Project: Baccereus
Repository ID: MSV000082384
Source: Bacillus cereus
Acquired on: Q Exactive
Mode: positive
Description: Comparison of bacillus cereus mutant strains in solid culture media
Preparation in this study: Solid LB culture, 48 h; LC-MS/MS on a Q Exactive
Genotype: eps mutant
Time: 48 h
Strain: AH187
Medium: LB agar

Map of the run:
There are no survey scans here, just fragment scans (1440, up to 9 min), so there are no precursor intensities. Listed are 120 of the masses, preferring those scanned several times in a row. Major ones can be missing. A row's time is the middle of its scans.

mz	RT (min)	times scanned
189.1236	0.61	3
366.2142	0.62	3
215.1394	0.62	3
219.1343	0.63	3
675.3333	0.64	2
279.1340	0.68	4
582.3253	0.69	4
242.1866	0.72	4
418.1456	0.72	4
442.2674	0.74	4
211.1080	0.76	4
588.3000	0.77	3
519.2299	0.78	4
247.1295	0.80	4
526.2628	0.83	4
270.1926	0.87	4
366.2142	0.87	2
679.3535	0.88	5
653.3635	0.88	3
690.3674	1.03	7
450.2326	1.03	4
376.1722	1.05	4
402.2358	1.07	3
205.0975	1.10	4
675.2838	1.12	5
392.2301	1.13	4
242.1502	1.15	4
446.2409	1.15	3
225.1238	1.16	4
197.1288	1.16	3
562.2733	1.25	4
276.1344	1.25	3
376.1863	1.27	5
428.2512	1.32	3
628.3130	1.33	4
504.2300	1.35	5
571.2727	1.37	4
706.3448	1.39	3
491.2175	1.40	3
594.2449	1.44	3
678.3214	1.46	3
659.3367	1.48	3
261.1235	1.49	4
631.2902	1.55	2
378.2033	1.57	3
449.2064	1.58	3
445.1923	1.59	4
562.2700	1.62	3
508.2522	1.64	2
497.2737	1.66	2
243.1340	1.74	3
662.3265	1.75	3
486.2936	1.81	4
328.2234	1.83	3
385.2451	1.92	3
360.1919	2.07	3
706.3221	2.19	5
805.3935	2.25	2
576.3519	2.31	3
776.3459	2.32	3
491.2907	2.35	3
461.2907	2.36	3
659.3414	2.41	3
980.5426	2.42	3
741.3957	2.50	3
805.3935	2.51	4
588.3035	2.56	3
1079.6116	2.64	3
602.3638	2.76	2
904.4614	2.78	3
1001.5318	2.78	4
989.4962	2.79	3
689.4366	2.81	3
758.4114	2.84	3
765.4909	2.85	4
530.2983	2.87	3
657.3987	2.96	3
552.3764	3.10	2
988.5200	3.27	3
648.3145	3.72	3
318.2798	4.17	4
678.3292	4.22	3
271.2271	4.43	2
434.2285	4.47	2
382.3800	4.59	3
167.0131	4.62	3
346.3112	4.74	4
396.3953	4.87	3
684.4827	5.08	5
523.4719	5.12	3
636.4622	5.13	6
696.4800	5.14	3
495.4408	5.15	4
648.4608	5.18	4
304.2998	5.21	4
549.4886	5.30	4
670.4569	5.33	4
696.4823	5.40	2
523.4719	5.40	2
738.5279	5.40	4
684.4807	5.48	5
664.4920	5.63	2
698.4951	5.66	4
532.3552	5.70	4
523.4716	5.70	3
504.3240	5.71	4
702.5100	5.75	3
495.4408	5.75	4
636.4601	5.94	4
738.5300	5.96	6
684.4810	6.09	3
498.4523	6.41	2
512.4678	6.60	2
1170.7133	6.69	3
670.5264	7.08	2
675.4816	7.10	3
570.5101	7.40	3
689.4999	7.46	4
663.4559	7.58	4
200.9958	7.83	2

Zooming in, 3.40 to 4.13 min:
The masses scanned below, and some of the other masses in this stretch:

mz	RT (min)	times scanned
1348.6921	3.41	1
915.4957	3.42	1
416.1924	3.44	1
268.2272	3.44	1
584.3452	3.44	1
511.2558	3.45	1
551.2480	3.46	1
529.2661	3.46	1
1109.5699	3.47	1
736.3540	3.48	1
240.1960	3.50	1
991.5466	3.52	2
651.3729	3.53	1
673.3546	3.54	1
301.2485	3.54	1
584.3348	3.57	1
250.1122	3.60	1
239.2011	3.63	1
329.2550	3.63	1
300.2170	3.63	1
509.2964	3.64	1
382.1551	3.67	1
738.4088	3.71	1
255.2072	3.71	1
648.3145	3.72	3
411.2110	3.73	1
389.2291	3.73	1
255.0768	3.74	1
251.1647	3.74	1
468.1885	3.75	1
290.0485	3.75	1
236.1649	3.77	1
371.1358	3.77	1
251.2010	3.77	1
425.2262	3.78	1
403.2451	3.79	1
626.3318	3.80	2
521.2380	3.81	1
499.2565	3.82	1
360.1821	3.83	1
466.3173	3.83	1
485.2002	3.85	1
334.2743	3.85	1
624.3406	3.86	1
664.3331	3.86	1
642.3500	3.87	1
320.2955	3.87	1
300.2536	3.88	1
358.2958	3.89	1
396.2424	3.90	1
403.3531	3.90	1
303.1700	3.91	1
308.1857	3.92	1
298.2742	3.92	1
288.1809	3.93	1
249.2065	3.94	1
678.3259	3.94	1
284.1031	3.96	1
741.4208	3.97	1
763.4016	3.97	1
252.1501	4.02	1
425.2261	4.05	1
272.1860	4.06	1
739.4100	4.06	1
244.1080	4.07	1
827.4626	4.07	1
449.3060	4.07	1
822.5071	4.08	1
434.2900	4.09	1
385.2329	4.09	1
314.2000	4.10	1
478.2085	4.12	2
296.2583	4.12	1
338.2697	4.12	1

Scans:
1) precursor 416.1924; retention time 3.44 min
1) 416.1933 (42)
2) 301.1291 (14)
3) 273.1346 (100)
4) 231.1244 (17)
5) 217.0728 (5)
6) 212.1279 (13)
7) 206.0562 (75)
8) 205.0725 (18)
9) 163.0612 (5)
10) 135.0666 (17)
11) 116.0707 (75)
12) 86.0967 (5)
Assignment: C20H26N5O5+; most likely C20H25N5O5 as [M+H]+. No structure assigned. (p = 0.96).
Peak formulas, by exact mass: m/z 86.0967 C5H12N+; m/z 116.0707 C5H10NO2+; m/z 135.0666 C6H7N4+; m/z 205.0725 C9H9N4O2+; m/z 206.0562 C9H8N3O3+; m/z 212.1279 C11H18NO3+; m/z 217.0728 C10H9N4O2+; m/z 231.1244 C12H15N4O+; m/z 273.1346 C14H17N4O2+; m/z 301.1291 C15H17N4O3+; m/z 416.1933 C20H26N5O5+ (precursor)

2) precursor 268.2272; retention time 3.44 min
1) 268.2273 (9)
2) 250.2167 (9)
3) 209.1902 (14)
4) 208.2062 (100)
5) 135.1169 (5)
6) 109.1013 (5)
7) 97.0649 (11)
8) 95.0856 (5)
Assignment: The ion is C16H30NO2+. (p = 1.00).
Peak formulas, by exact mass: m/z 95.0856 C7H11+; m/z 97.0649 C6H9O+; m/z 109.1013 C8H13+; m/z 135.1169 C10H15+; m/z 208.2062 C14H26N+ loss of C2H4O2; m/z 209.1902 C14H25O+ loss of C2H5NO; m/z 250.2167 C16H28NO+ loss of H2O; m/z 268.2273 C16H30NO2+ (precursor)

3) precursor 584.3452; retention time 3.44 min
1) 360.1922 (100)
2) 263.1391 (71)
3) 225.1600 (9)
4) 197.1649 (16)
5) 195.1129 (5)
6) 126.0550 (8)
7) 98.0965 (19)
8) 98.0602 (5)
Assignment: C31H46N5O6+; most likely C31H45N5O6 as [M+H]+. No structure assigned. (p = 0.95).
Peak formulas, by exact mass: m/z 98.0602 C5H8NO+; m/z 98.0965 C6H12N+; m/z 126.0550 C6H8NO2+; m/z 195.1129 C10H15N2O2+; m/z 197.1649 C11H21N2O+; m/z 225.1600 C12H21N2O2+; m/z 263.1391 C14H19N2O3+; m/z 360.1922 C19H26N3O4+

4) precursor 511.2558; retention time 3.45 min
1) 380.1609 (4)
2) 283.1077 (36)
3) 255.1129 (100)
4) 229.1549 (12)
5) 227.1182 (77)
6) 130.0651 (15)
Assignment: C27H35N4O6+; most likely C27H34N4O6 as [M+H]+. No structure assigned. (p = 0.95).
Peak formulas, by exact mass: m/z 130.0651 C9H8N+; m/z 227.1182 C14H15N2O+; m/z 229.1549 C11H21N2O3+; m/z 255.1129 C15H15N2O2+; m/z 283.1077 C16H15N2O3+; m/z 380.1609 C21H22N3O4+

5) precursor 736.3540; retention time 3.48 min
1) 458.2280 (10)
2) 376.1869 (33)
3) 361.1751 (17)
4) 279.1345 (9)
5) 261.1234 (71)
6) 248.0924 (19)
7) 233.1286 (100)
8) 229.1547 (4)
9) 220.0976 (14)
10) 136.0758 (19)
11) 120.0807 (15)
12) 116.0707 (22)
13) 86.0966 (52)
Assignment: C38H50N5O10+; most likely C38H49N5O10 as [M+H]+. No structure assigned. (p = 1.00).
Peak formulas, by exact mass: m/z 86.0966 C5H12N+; m/z 116.0707 C5H10NO2+; m/z 120.0807 C8H10N+; m/z 136.0758 C8H10NO+; m/z 220.0976 C12H14NO3+; m/z 229.1547 C11H21N2O3+; m/z 233.1286 C13H17N2O2+; m/z 261.1234 C14H17N2O3+; m/z 279.1345 C14H19N2O4+; m/z 361.1751 C19H25N2O5+; m/z 376.1869 C19H26N3O5+; m/z 458.2280 C24H32N3O6+

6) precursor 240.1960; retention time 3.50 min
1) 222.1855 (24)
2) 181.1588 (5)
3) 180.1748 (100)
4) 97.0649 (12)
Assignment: C14H26NO2+; most likely C14H25NO2 as [M+H]+. No structure assigned. (p = 0.85).
Peak formulas, by exact mass: m/z 97.0649 C6H9O+; m/z 180.1748 C12H22N+ loss of C2H4O2; m/z 181.1588 C12H21O+ loss of C2H5NO; m/z 222.1855 C14H24NO+ loss of H2O
Structure candidates for C14H25NO2 [M+H]+, most likely first: 0.11 N-[(2R,3S,8Z)-3-hydroxydodeca-8,11-dien-2-yl]acetamide, C=CCC=CCCCCC(O)C(C)NC(C)=O; 0.89 none of these

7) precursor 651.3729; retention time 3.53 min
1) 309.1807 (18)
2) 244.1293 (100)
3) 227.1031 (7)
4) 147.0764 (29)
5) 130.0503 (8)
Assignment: The ion is C31H51N6O9+. (p = 0.95).
Peak formulas, by exact mass: m/z 130.0503 C5H8NO3+; m/z 147.0764 C5H11N2O3+; m/z 227.1031 C10H15N2O4+; m/z 244.1293 C10H18N3O4+; m/z 309.1807 C16H25N2O4+

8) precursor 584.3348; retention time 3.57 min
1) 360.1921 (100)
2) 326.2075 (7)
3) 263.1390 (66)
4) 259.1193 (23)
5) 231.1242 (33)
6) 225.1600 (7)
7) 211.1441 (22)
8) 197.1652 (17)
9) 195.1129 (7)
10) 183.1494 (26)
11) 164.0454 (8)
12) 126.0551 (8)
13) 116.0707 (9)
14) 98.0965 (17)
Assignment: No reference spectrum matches. No confident formula. By mass alone: 126.0551 C6H8NO2+, 116.0707 C5H10NO2+, 98.0965 C6H12N+.

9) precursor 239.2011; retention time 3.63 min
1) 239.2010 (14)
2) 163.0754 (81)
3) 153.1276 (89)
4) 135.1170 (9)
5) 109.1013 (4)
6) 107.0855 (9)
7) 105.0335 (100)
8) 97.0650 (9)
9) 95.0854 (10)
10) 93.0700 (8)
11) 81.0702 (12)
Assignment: The ion is C15H27O2+.

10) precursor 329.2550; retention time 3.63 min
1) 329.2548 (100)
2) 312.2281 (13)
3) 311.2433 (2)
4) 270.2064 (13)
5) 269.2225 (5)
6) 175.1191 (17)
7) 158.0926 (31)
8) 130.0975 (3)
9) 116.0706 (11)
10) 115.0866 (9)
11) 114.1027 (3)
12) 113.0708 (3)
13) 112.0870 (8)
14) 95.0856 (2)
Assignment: C10:0 N-Acyl Arginine, C16H32N4O3, [M+H]+, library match (level 2). SMILES C(CCC(NC(=O)CCCCCCCCC)C(=O)O)N=C(N)N.
Peak formulas, by exact mass: m/z 95.0856 C7H11+; m/z 112.0870 C5H10N3+; m/z 113.0708 C5H9N2O+; m/z 114.1027 C5H12N3+; m/z 115.0866 C5H11N2O+; m/z 116.0706 C5H10NO2+; m/z 130.0975 C5H12N3O+; m/z 158.0926 C6H12N3O2+ (piece *C(CCCN=C(N)N)C(=O)O); m/z 175.1191 C6H15N4O2+ (piece *NC(CCCN=C(N)N)C(=O)O); m/z 269.2225 C15H29N2O2+ loss of CH4N2O; m/z 270.2064 C15H28NO3+ (piece *CCCC(NC(=O)CCCCCCCCC)C(=O)O); m/z 311.2433 C16H31N4O2+ loss of H2O; m/z 312.2281 C16H30N3O3+ loss of NH3; m/z 329.2548 C16H33N4O3+ (precursor)

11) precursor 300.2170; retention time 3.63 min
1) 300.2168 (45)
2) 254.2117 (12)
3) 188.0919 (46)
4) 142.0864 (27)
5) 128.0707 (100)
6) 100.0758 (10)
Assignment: C16H30NO4+; most likely C16H29NO4 as [M+H]+. No structure assigned. (p = 0.99).
Peak formulas, by exact mass: m/z 100.0758 C5H10NO+; m/z 128.0707 C6H10NO2+; m/z 142.0864 C7H12NO2+; m/z 188.0919 C8H14NO4+; m/z 254.2117 C15H28NO2+ loss of CH2O2; m/z 300.2168 C16H30NO4+ (precursor)
Structure candidates for C16H29NO4 [M+H]+, most likely first: 0.22 4-(2-ethylhexoxy)-4-oxo-2-pyrrolidin-1-ylbutanoic acid, CCCCC(CC)COC(=O)CC(C(=O)O)N1CCCC1; 0.08 CCCCC(CC)COC(=O)CCN1CCCC1C(=O)O (in silico); 0.70 none of these

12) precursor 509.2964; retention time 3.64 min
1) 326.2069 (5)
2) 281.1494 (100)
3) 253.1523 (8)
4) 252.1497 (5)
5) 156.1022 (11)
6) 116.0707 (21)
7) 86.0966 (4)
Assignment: C25H41N4O7+; most likely C25H40N4O7 as [M+H]+. No structure assigned. (p = 0.91).
Peak formulas, by exact mass: m/z 86.0966 C5H12N+; m/z 116.0707 C5H10NO2+; m/z 156.1022 C8H14NO2+; m/z 252.1497 C16H18N3+; m/z 281.1494 C14H21N2O4+; m/z 326.2069 C16H28N3O4+

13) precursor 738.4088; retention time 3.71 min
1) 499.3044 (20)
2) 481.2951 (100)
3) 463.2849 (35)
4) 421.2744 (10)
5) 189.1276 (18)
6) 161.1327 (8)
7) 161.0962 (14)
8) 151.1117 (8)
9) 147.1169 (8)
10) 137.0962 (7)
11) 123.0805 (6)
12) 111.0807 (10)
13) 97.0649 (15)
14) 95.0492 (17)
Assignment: [M+NH4]+ of C38H56O13. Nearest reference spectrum Cucurbitacin B 2-O-beta-D-glucoside, CC(=O)OC(C)(C)C=CC(=O)C(C)(O)C1C(O)CC2(C)C3CC=C4C(CC(OC5OC(CO)C(O)C(O)C5O)C(=O)C4(C)C)C3(C)C(=O)CC12C; the fit is partial, so an isomer is as likely.
Peak formulas, by exact mass: m/z 95.0492 C6H7O+; m/z 97.0649 C6H9O+; m/z 111.0807 C7H11O+; m/z 151.1117 C10H15O+; m/z 161.0962 C11H13O+; m/z 189.1276 C13H17O+; m/z 421.2744 C28H37O3+; m/z 481.2951 C30H41O5+; m/z 499.3044 C30H43O6+

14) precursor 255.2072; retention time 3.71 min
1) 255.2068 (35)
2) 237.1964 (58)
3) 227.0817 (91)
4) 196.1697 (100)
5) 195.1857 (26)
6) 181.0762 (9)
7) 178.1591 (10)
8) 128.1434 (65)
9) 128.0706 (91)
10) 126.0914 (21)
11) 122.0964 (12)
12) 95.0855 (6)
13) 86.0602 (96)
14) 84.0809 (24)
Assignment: Best ion formula, uncertain: C14H27N2O2+. (p = 0.82).
Peak formulas, by exact mass: m/z 84.0809 C5H10N+; m/z 86.0602 C4H8NO+; m/z 95.0855 C7H11+; m/z 122.0964 C8H12N+; m/z 126.0914 C7H12NO+; m/z 128.0706 C6H10NO2+; m/z 128.1434 C8H18N+; m/z 178.1591 C12H20N+ loss of C2H7NO2; m/z 195.1857 C12H23N2+ loss of C2H4O2; m/z 196.1697 C12H22NO+ loss of C2H5NO; m/z 237.1964 C14H25N2O+ loss of H2O; m/z 255.2068 C14H27N2O2+ (precursor)

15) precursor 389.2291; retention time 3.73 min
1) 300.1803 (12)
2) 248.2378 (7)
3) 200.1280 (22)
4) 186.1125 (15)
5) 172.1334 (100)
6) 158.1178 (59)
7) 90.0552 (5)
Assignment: Best ion formula, uncertain: C18H33N2O7+. (p = 0.66).
Peak formulas, by exact mass: m/z 90.0552 C3H8NO2+; m/z 158.1178 C8H16NO2+; m/z 172.1334 C9H18NO2+; m/z 186.1125 C9H16NO3+; m/z 200.1280 C10H18NO3+; m/z 248.2378 C17H30N+; m/z 300.1803 C15H26NO5+ loss of C3H7NO2

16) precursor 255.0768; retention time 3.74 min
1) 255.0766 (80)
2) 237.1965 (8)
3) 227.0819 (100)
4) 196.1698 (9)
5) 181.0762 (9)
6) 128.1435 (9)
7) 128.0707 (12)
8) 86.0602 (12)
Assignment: C14H11N2O3+; most likely C14H10N2O3 as [M+H]+. No structure assigned. (p = 0.96).
Peak formulas, by exact mass: m/z 181.0762 C12H9N2+ loss of C2H2O3; m/z 227.0819 C13H11N2O2+ loss of CO; m/z 255.0766 C14H11N2O3+ (precursor)
Structure candidates for C14H10N2O3 [M+H]+, most likely first: 0.15 9H-Pyrido(3,4-b)indole-3-carboxylic acid, 1-acetyl-, CC(=O)c1nc(C(=O)O)cc2c1[nH]c1ccccc12; 0.05 O=C(O)c1cc2c([nH]c3ccccc32)c(C=CO)n1 (in silico); 0.03 5-methyl-4-oxo-1H-1,10-phenanthroline-2-carboxylic acid, Cc1cc2cccnc2c2[nH]c(C(=O)O)cc(=O)c12; 0.77 none of these

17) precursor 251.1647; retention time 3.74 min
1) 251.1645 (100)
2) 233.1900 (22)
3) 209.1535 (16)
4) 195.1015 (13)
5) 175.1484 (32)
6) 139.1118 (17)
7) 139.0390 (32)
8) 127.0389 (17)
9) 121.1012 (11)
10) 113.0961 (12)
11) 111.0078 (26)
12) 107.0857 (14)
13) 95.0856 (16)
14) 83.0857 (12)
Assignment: The ion is C15H23O3+. (p = 0.99).
Peak formulas, by exact mass: m/z 83.0857 C6H11+; m/z 95.0856 C7H11+; m/z 107.0857 C8H11+; m/z 111.0078 C5H3O3+; m/z 113.0961 C7H13O+; m/z 121.1012 C9H13+; m/z 127.0389 C6H7O3+; m/z 139.0390 C7H7O3+; m/z 139.1118 C9H15O+; m/z 175.1484 C13H19+ loss of C2H4O3; m/z 195.1015 C11H15O3+ loss of C4H8; m/z 209.1535 C13H21O2+ loss of C2H2O; m/z 251.1645 C15H23O3+ (precursor)

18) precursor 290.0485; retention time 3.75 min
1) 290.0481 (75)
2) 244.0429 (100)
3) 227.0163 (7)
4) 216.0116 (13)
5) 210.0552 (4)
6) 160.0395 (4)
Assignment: C14H12NO4S+; most likely C14H11NO4S as [M+H]+. No structure assigned. (p = 0.87).
Peak formulas, by exact mass: m/z 160.0395 C9H6NO2+; m/z 210.0552 C13H8NO2+ loss of CH4O2S; m/z 216.0116 C11H6NO2S+ loss of C3H6O2; m/z 227.0163 C13H7O2S+ loss of CH5NO2; m/z 244.0429 C13H10NO2S+ loss of CH2O2; m/z 290.0481 C14H12NO4S+ (precursor)

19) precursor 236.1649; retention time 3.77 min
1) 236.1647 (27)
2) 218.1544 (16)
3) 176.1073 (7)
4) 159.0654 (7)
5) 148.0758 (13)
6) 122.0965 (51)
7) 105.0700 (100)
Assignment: C14H22NO2+; most likely C14H21NO2 as [M+H]+. No structure assigned. (p = 0.99).
Peak formulas, by exact mass: m/z 105.0700 C8H9+; m/z 122.0965 C8H12N+; m/z 148.0758 C9H10NO+ loss of C5H12O; m/z 176.1073 C11H14NO+ loss of C3H8O; m/z 218.1544 C14H20NO+ loss of H2O; m/z 236.1647 C14H22NO2+ (precursor)
Structure candidates for C14H21NO2 [M+H]+, most likely first: 0.14 CCCC(O)CC(=O)NCCc1ccccc1 (in silico); 0.04 CC(C)C(O)CC(=O)NCCc1ccccc1 (in silico); 0.03 CC(C)CC(O)C(=O)NCCc1ccccc1 (in silico); 0.79 none of these

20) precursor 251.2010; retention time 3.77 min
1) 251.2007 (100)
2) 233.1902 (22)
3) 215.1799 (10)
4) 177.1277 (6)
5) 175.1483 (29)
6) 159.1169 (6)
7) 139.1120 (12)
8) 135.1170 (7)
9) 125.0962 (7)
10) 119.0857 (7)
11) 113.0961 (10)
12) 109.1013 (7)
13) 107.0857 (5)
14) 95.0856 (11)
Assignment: C16H27O2+; most likely C16H26O2 as [M+H]+. No structure assigned. (p = 0.76).
Peak formulas, by exact mass: m/z 95.0856 C7H11+; m/z 107.0857 C8H11+; m/z 109.1013 C8H13+; m/z 113.0961 C7H13O+; m/z 119.0857 C9H11+; m/z 125.0962 C8H13O+; m/z 135.1170 C10H15+; m/z 139.1120 C9H15O+; m/z 175.1483 C13H19+ loss of C3H8O2; m/z 177.1277 C12H17O+ loss of C4H10O; m/z 215.1799 C16H23+ loss of 2 H2O; m/z 233.1902 C16H25O+ loss of H2O; m/z 251.2007 C16H27O2+ (precursor)

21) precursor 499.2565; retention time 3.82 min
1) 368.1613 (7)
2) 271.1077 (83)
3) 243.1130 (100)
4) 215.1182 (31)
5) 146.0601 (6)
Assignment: C26H35N4O6+; most likely C26H34N4O6 as [M+H]+. No structure assigned. (p = 0.98).
Peak formulas, by exact mass: m/z 146.0601 C9H8NO+; m/z 215.1182 C13H15N2O+; m/z 243.1130 C14H15N2O2+; m/z 271.1077 C15H15N2O3+; m/z 368.1613 C20H22N3O4+

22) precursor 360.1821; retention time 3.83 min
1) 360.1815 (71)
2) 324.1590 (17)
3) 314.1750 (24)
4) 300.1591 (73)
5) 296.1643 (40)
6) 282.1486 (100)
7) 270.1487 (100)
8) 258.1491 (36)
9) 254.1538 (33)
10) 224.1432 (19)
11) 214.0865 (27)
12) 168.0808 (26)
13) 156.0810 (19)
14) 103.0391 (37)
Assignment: C20H26NO5+; most likely C20H25NO5 as [M+H]+. No structure assigned. (p = 0.98).
Peak formulas, by exact mass: m/z 103.0391 C4H7O3+; m/z 156.0810 C11H10N+; m/z 168.0808 C12H10N+; m/z 214.0865 C13H12NO2+; m/z 224.1432 C16H18N+; m/z 254.1538 C17H20NO+; m/z 258.1491 C16H20NO2+; m/z 270.1487 C17H20NO2+ loss of C3H6O3; m/z 282.1486 C18H20NO2+ loss of C2H6O3; m/z 296.1643 C19H22NO2+ loss of CH2O2 + H2O; m/z 300.1591 C18H22NO3+ loss of C2H4O2; m/z 314.1750 C19H24NO3+ loss of CH2O2; m/z 324.1590 C20H22NO3+ loss of 2 H2O; m/z 360.1815 C20H26NO5+ (precursor)

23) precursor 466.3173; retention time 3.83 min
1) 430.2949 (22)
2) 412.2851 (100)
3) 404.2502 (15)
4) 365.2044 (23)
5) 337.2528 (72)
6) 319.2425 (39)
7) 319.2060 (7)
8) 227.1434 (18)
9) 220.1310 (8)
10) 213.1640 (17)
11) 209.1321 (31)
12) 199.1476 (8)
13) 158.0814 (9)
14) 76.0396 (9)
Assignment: Formula C26H43NO6, ion [M+H]+. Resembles glycocholic acid (CC(CCC(=O)NCC(=O)O)C1CCC2C3C(O)CC4CC(O)CCC4(C)C3CC(O)C12C) but not peak for peak; possibly an isomer.
Peak formulas, by exact mass: m/z 76.0396 C2H6NO2+; m/z 158.0814 C7H12NO3+; m/z 199.1476 C15H19+; m/z 209.1321 C16H17+; m/z 213.1640 C16H21+; m/z 227.1434 C16H19O+; m/z 319.2425 C24H31+; m/z 337.2528 C24H33O+; m/z 412.2851 C26H38NO3+ loss of 3 H2O; m/z 430.2949 C26H40NO4+ loss of 2 H2O

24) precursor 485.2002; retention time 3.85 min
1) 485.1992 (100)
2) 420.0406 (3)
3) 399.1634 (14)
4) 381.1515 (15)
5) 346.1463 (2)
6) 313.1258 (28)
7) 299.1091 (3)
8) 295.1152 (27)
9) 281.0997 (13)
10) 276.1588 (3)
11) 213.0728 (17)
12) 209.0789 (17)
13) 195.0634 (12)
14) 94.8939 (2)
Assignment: C21H34NaO11+; most likely C21H34O11 as [M+Na]+. No structure assigned. (p = 0.99).
Peak formulas, by exact mass: m/z 195.0634 C8H12NaO4+; m/z 209.0789 C9H14NaO4+; m/z 213.0728 C8H14NaO5+; m/z 281.0997 C12H18NaO6+; m/z 295.1152 C13H20NaO6+; m/z 313.1258 C13H22NaO7+; m/z 381.1515 C17H26NaO8+; m/z 399.1634 C17H28NaO9+ loss of C4H6O2; m/z 485.1992 C21H34NaO11+ (precursor)
Structure candidates for C21H34O11 [M+Na]+, most likely first: 0.20 COC(=O)CC(C)OC(=O)CC(C)OC(=O)CC(C)OC(=O)CC(C)OC(=O)CC(C)O (in silico); 0.80 none of these

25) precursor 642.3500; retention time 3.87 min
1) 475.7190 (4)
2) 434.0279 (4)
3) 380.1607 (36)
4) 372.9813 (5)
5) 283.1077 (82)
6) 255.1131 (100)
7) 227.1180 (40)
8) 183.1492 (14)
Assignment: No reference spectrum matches. No confident formula.

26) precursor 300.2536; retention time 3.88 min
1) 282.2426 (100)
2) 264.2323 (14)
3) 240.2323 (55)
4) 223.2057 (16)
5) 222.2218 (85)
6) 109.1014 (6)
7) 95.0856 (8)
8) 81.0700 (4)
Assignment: A weak lead: Cer 17:1;O2, C17H33NO3, [M+H]+. (p = 0.54).
Peak formulas, by exact mass: m/z 81.0700 C6H9+; m/z 95.0856 C7H11+; m/z 109.1014 C8H13+; m/z 222.2218 C15H28N+ loss of C2H6O3; m/z 223.2057 C15H27O+ loss of C2H7NO2; m/z 240.2323 C15H30NO+ loss of C2H4O2; m/z 264.2323 C17H30NO+ loss of 2 H2O; m/z 282.2426 C17H32NO2+ loss of H2O

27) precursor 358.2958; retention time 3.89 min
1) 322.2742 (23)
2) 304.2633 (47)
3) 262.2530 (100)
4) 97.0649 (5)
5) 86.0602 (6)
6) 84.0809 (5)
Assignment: The ion is C20H40NO4+. (p = 0.99).
Peak formulas, by exact mass: m/z 84.0809 C5H10N+; m/z 86.0602 C4H8NO+; m/z 97.0649 C6H9O+; m/z 262.2530 C18H32N+; m/z 304.2633 C20H34NO+ loss of 3 H2O; m/z 322.2742 C20H36NO2+ loss of 2 H2O

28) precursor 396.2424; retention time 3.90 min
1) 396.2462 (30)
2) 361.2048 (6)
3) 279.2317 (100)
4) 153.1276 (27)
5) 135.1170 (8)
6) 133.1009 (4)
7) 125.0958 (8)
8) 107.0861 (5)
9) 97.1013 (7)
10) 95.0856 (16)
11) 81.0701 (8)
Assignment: C18H38NO6S+; most likely C18H34O6S as [M+NH4]+. No structure assigned. Much of the strong signal is not assigned to this ion.

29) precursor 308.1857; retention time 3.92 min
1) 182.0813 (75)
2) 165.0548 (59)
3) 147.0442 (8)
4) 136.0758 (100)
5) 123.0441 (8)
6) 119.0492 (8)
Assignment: [M+H]+ of Tyr-C8:0 (C17H25NO4); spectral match. C(CC)CCCCC(=O)NC(Cc1ccc(O)cc1)C(=O)O.
Peak formulas, by exact mass: m/z 119.0492 C8H7O+; m/z 123.0441 C7H7O2+; m/z 136.0758 C8H10NO+ tyrosine immonium; m/z 147.0442 C9H7O2+; m/z 165.0548 C9H9O3+ (piece *C(Cc1ccc(O)cc1)C(=O)O); m/z 182.0813 C9H12NO3+ (piece *NC(Cc1ccc(O)cc1)C(=O)O)

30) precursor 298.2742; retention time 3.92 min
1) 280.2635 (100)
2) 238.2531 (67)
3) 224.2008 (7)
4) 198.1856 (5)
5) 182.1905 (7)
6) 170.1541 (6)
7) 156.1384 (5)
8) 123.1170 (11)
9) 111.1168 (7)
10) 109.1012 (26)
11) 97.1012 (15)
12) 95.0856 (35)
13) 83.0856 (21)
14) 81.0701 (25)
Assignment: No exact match. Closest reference: N-(10-hydroxy-10-methylundecyl)acetamide, CC(=O)NCCCCCCCCCC(C)(C)O ([M+H]+ 244.2271), shifted by +54.0470 (+C4H6). Likely C18H35NO2, observed as [M+H]+. Treat the relationship as a lead only.
Peak formulas, by exact mass: m/z 83.0856 C6H11+; m/z 95.0856 C7H11+; m/z 97.1012 C7H13+; m/z 109.1012 C8H13+; m/z 111.1168 C8H15+; m/z 123.1170 C9H15+; m/z 156.1384 C9H18NO+; m/z 170.1541 C10H20NO+; m/z 182.1905 C12H24N+; m/z 224.2008 C14H26NO+ loss of C4H10O; m/z 238.2531 C16H32N+ loss of C2H4O2; m/z 280.2635 C18H34NO+ loss of H2O

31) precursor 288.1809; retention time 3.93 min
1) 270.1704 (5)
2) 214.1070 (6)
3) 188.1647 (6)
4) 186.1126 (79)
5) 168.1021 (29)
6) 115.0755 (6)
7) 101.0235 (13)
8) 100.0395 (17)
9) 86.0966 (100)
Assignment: C14H26NO5+; most likely C14H25NO5 as [M+H]+. No structure assigned. (p = 0.99).
Peak formulas, by exact mass: m/z 86.0966 C5H12N+; m/z 100.0395 C4H6NO2+; m/z 101.0235 C4H5O3+; m/z 115.0755 C6H11O2+; m/z 168.1021 C9H14NO2+; m/z 186.1126 C9H16NO3+; m/z 188.1647 C10H22NO2+; m/z 214.1070 C10H16NO4+ loss of C4H10O; m/z 270.1704 C14H24NO4+ loss of H2O

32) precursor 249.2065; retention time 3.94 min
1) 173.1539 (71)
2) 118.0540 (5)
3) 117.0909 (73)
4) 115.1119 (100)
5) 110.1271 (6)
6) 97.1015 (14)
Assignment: C13H29O4+; most likely C13H28O4 as [M+H]+. No structure assigned. (p = 0.99).
Peak formulas, by exact mass: m/z 97.1015 C7H13+; m/z 115.1119 C7H15O+; m/z 117.0909 C6H13O2+; m/z 173.1539 C10H21O2+ loss of C3H8O2

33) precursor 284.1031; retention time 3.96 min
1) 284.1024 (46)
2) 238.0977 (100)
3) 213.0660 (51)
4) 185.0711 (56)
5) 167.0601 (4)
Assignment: C15H14N3O3+; most likely C15H13N3O3 as [M+H]+. No structure assigned. (p = 1.00).
Peak formulas, by exact mass: m/z 167.0601 C11H7N2+; m/z 185.0711 C11H9N2O+ loss of C4H5NO2; m/z 213.0660 C12H9N2O2+ loss of C3H5NO; m/z 238.0977 C14H12N3O+ loss of CH2O2; m/z 284.1024 C15H14N3O3+ (precursor)
Structure candidates for C15H13N3O3 [M+H]+, most likely first: 0.29 2-(9H-pyrido[3,4-b]indole-3-carbonylamino)propanoic acid, CC(NC(=O)c1cc2c(cn1)[nH]c1ccccc12)C(=O)O; 0.15 CC(NC(=O)c1nccc2c1[nH]c1ccccc12)C(=O)O (in silico); 0.56 none of these

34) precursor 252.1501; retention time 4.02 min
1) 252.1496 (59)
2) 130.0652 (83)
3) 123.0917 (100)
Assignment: C16H18N3+; most likely C16H17N3 as [M+H]+. No structure assigned. (p = 0.99). Likely class: Indoles and derivatives.
Peak formulas, by exact mass: m/z 123.0917 C7H11N2+; m/z 130.0652 C9H8N+; m/z 252.1496 C16H18N3+ (precursor)

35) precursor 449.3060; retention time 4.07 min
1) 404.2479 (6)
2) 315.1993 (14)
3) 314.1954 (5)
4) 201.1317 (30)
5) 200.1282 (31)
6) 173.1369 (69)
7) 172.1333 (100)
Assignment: Best ion formula, uncertain: C21H42N3O7+. What was isolated is the M+1 isotope of that ion. (p = 0.77)

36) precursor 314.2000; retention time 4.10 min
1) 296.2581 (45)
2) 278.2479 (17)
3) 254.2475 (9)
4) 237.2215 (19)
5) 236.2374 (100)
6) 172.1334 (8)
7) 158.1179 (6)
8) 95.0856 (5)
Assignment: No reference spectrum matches. No confident formula.

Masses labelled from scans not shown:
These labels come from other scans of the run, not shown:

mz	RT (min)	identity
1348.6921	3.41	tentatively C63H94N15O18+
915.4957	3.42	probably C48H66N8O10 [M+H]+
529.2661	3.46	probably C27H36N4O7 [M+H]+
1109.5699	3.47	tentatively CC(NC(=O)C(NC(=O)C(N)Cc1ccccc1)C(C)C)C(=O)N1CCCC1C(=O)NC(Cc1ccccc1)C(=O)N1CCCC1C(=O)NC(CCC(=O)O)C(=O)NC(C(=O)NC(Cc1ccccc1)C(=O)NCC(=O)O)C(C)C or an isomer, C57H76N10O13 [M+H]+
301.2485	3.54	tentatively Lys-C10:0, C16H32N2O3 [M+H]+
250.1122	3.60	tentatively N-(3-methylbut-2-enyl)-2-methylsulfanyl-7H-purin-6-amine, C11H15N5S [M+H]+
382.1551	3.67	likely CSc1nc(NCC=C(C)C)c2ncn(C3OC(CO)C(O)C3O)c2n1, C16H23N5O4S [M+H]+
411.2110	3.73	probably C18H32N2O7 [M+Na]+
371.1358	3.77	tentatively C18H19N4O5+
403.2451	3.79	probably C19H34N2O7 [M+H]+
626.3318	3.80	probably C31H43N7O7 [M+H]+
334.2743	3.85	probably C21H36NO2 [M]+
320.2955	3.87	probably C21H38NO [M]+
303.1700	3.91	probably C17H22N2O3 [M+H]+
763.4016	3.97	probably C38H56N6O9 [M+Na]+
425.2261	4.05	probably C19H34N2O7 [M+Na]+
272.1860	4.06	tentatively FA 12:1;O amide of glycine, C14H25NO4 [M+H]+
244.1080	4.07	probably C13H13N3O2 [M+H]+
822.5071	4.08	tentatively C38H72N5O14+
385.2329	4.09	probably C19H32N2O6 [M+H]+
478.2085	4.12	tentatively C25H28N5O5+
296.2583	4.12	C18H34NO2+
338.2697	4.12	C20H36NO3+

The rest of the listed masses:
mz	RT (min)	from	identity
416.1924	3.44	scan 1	probably C20H25N5O5 [M+H]+
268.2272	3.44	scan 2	C16H30NO2+
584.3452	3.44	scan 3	probably C31H45N5O6 [M+H]+
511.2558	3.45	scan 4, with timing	probably [M+H-H2O]+ of the molecule that gives 529.2661 (C27H36N4O7)
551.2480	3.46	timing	probably [M+Na]+ of the molecule that gives 529.2661 (C27H36N4O7)
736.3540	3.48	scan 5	probably C38H49N5O10 [M+H]+
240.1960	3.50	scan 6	probably C14H25NO2 [M+H]+
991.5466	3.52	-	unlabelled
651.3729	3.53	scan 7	C31H51N6O9+
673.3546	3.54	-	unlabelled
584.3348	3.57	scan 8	unlabelled
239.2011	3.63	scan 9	probably C15H27O2+
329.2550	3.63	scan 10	putatively C10:0 N-Acyl Arginine, C16H32N4O3 [M+H]+
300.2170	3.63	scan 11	probably C16H29NO4 [M+H]+
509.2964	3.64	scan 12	probably C25H40N4O7 [M+H]+
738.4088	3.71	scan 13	tentatively Cucurbitacin B 2-O-beta-D-glucoside or an isomer, C38H56O13 [M+NH4]+
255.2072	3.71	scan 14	tentatively C14H27N2O2+
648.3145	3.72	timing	probably [M+Na]+ of the molecule that gives 626.3318 (C31H43N7O7)
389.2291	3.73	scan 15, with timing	probably [M+H]+ of the molecule that gives 411.2110 (C18H32N2O7)
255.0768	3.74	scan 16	probably C14H10N2O3 [M+H]+
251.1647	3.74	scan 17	C15H23O3+
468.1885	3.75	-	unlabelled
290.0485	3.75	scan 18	probably C14H11NO4S [M+H]+
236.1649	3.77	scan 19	probably C14H21NO2 [M+H]+
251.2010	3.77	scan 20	probably C16H26O2 [M+H]+
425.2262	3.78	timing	probably [M+Na]+ of the molecule that gives 403.2451 (C19H34N2O7)
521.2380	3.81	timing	probably [M+Na]+ of the molecule that gives 499.2565 (C26H34N4O6)
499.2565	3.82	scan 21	probably C26H34N4O6 [M+H]+
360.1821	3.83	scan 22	probably C20H25NO5 [M+H]+
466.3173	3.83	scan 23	tentatively glycocholic acid or an isomer, C26H43NO6 [M+H]+
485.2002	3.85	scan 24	probably C21H34O11 [M+Na]+
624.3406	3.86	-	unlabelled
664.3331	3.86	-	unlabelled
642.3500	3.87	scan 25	unlabelled
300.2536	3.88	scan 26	tentatively Cer 17:1;O2, C17H33NO3 [M+H]+
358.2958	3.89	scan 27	C20H40NO4+
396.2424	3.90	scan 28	probably C18H34O6S [M+NH4]+ (the spectrum may be mixed)
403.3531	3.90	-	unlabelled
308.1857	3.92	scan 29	putatively Tyr-C8:0, C17H25NO4 [M+H]+
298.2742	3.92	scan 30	probably C18H35NO2 [M+H]+
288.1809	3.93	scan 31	probably C14H25NO5 [M+H]+
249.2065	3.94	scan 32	probably C13H28O4 [M+H]+
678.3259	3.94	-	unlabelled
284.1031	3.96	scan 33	probably C15H13N3O3 [M+H]+
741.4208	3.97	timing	probably [M+H]+ of the molecule that gives 763.4016 (C38H56N6O9)
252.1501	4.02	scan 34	probably C16H17N3 [M+H]+
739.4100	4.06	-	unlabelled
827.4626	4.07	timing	probably [2M+Na]+ of the molecule that gives 425.2261 (C19H34N2O7)
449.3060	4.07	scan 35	perhaps an isotope peak of C21H42N3O7+
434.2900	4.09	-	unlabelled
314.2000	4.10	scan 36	unlabelled

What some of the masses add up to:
- At 3.46 min, 3 masses probably come from one molecule, C27H36N4O7: 529.2661 [M+H]+, 551.2480 [M+Na]+ and 511.2558 [M+H-H2O]+.
- At 3.73 min, 2 masses probably come from one molecule, C18H32N2O7: 411.2110 [M+Na]+ and 389.2291 [M+H]+.
- At 3.79 min, 2 masses probably come from one molecule, C19H34N2O7: 403.2451 [M+H]+ and 425.2262 [M+Na]+.
- At 3.80 min, 2 masses probably come from one molecule, C31H43N7O7: 626.3318 [M+H]+ and 648.3145 [M+Na]+.
- At 3.82 min, 2 masses probably come from one molecule, C26H34N4O6: 499.2565 [M+H]+ and 521.2380 [M+Na]+.
- At 3.97 min, 2 masses probably come from one molecule, C38H56N6O9: 763.4016 [M+Na]+ and 741.4208 [M+H]+.
- At 4.05 min, 2 masses probably come from one molecule, C19H34N2O7: 425.2261 [M+Na]+ and 827.4626 [2M+Na]+.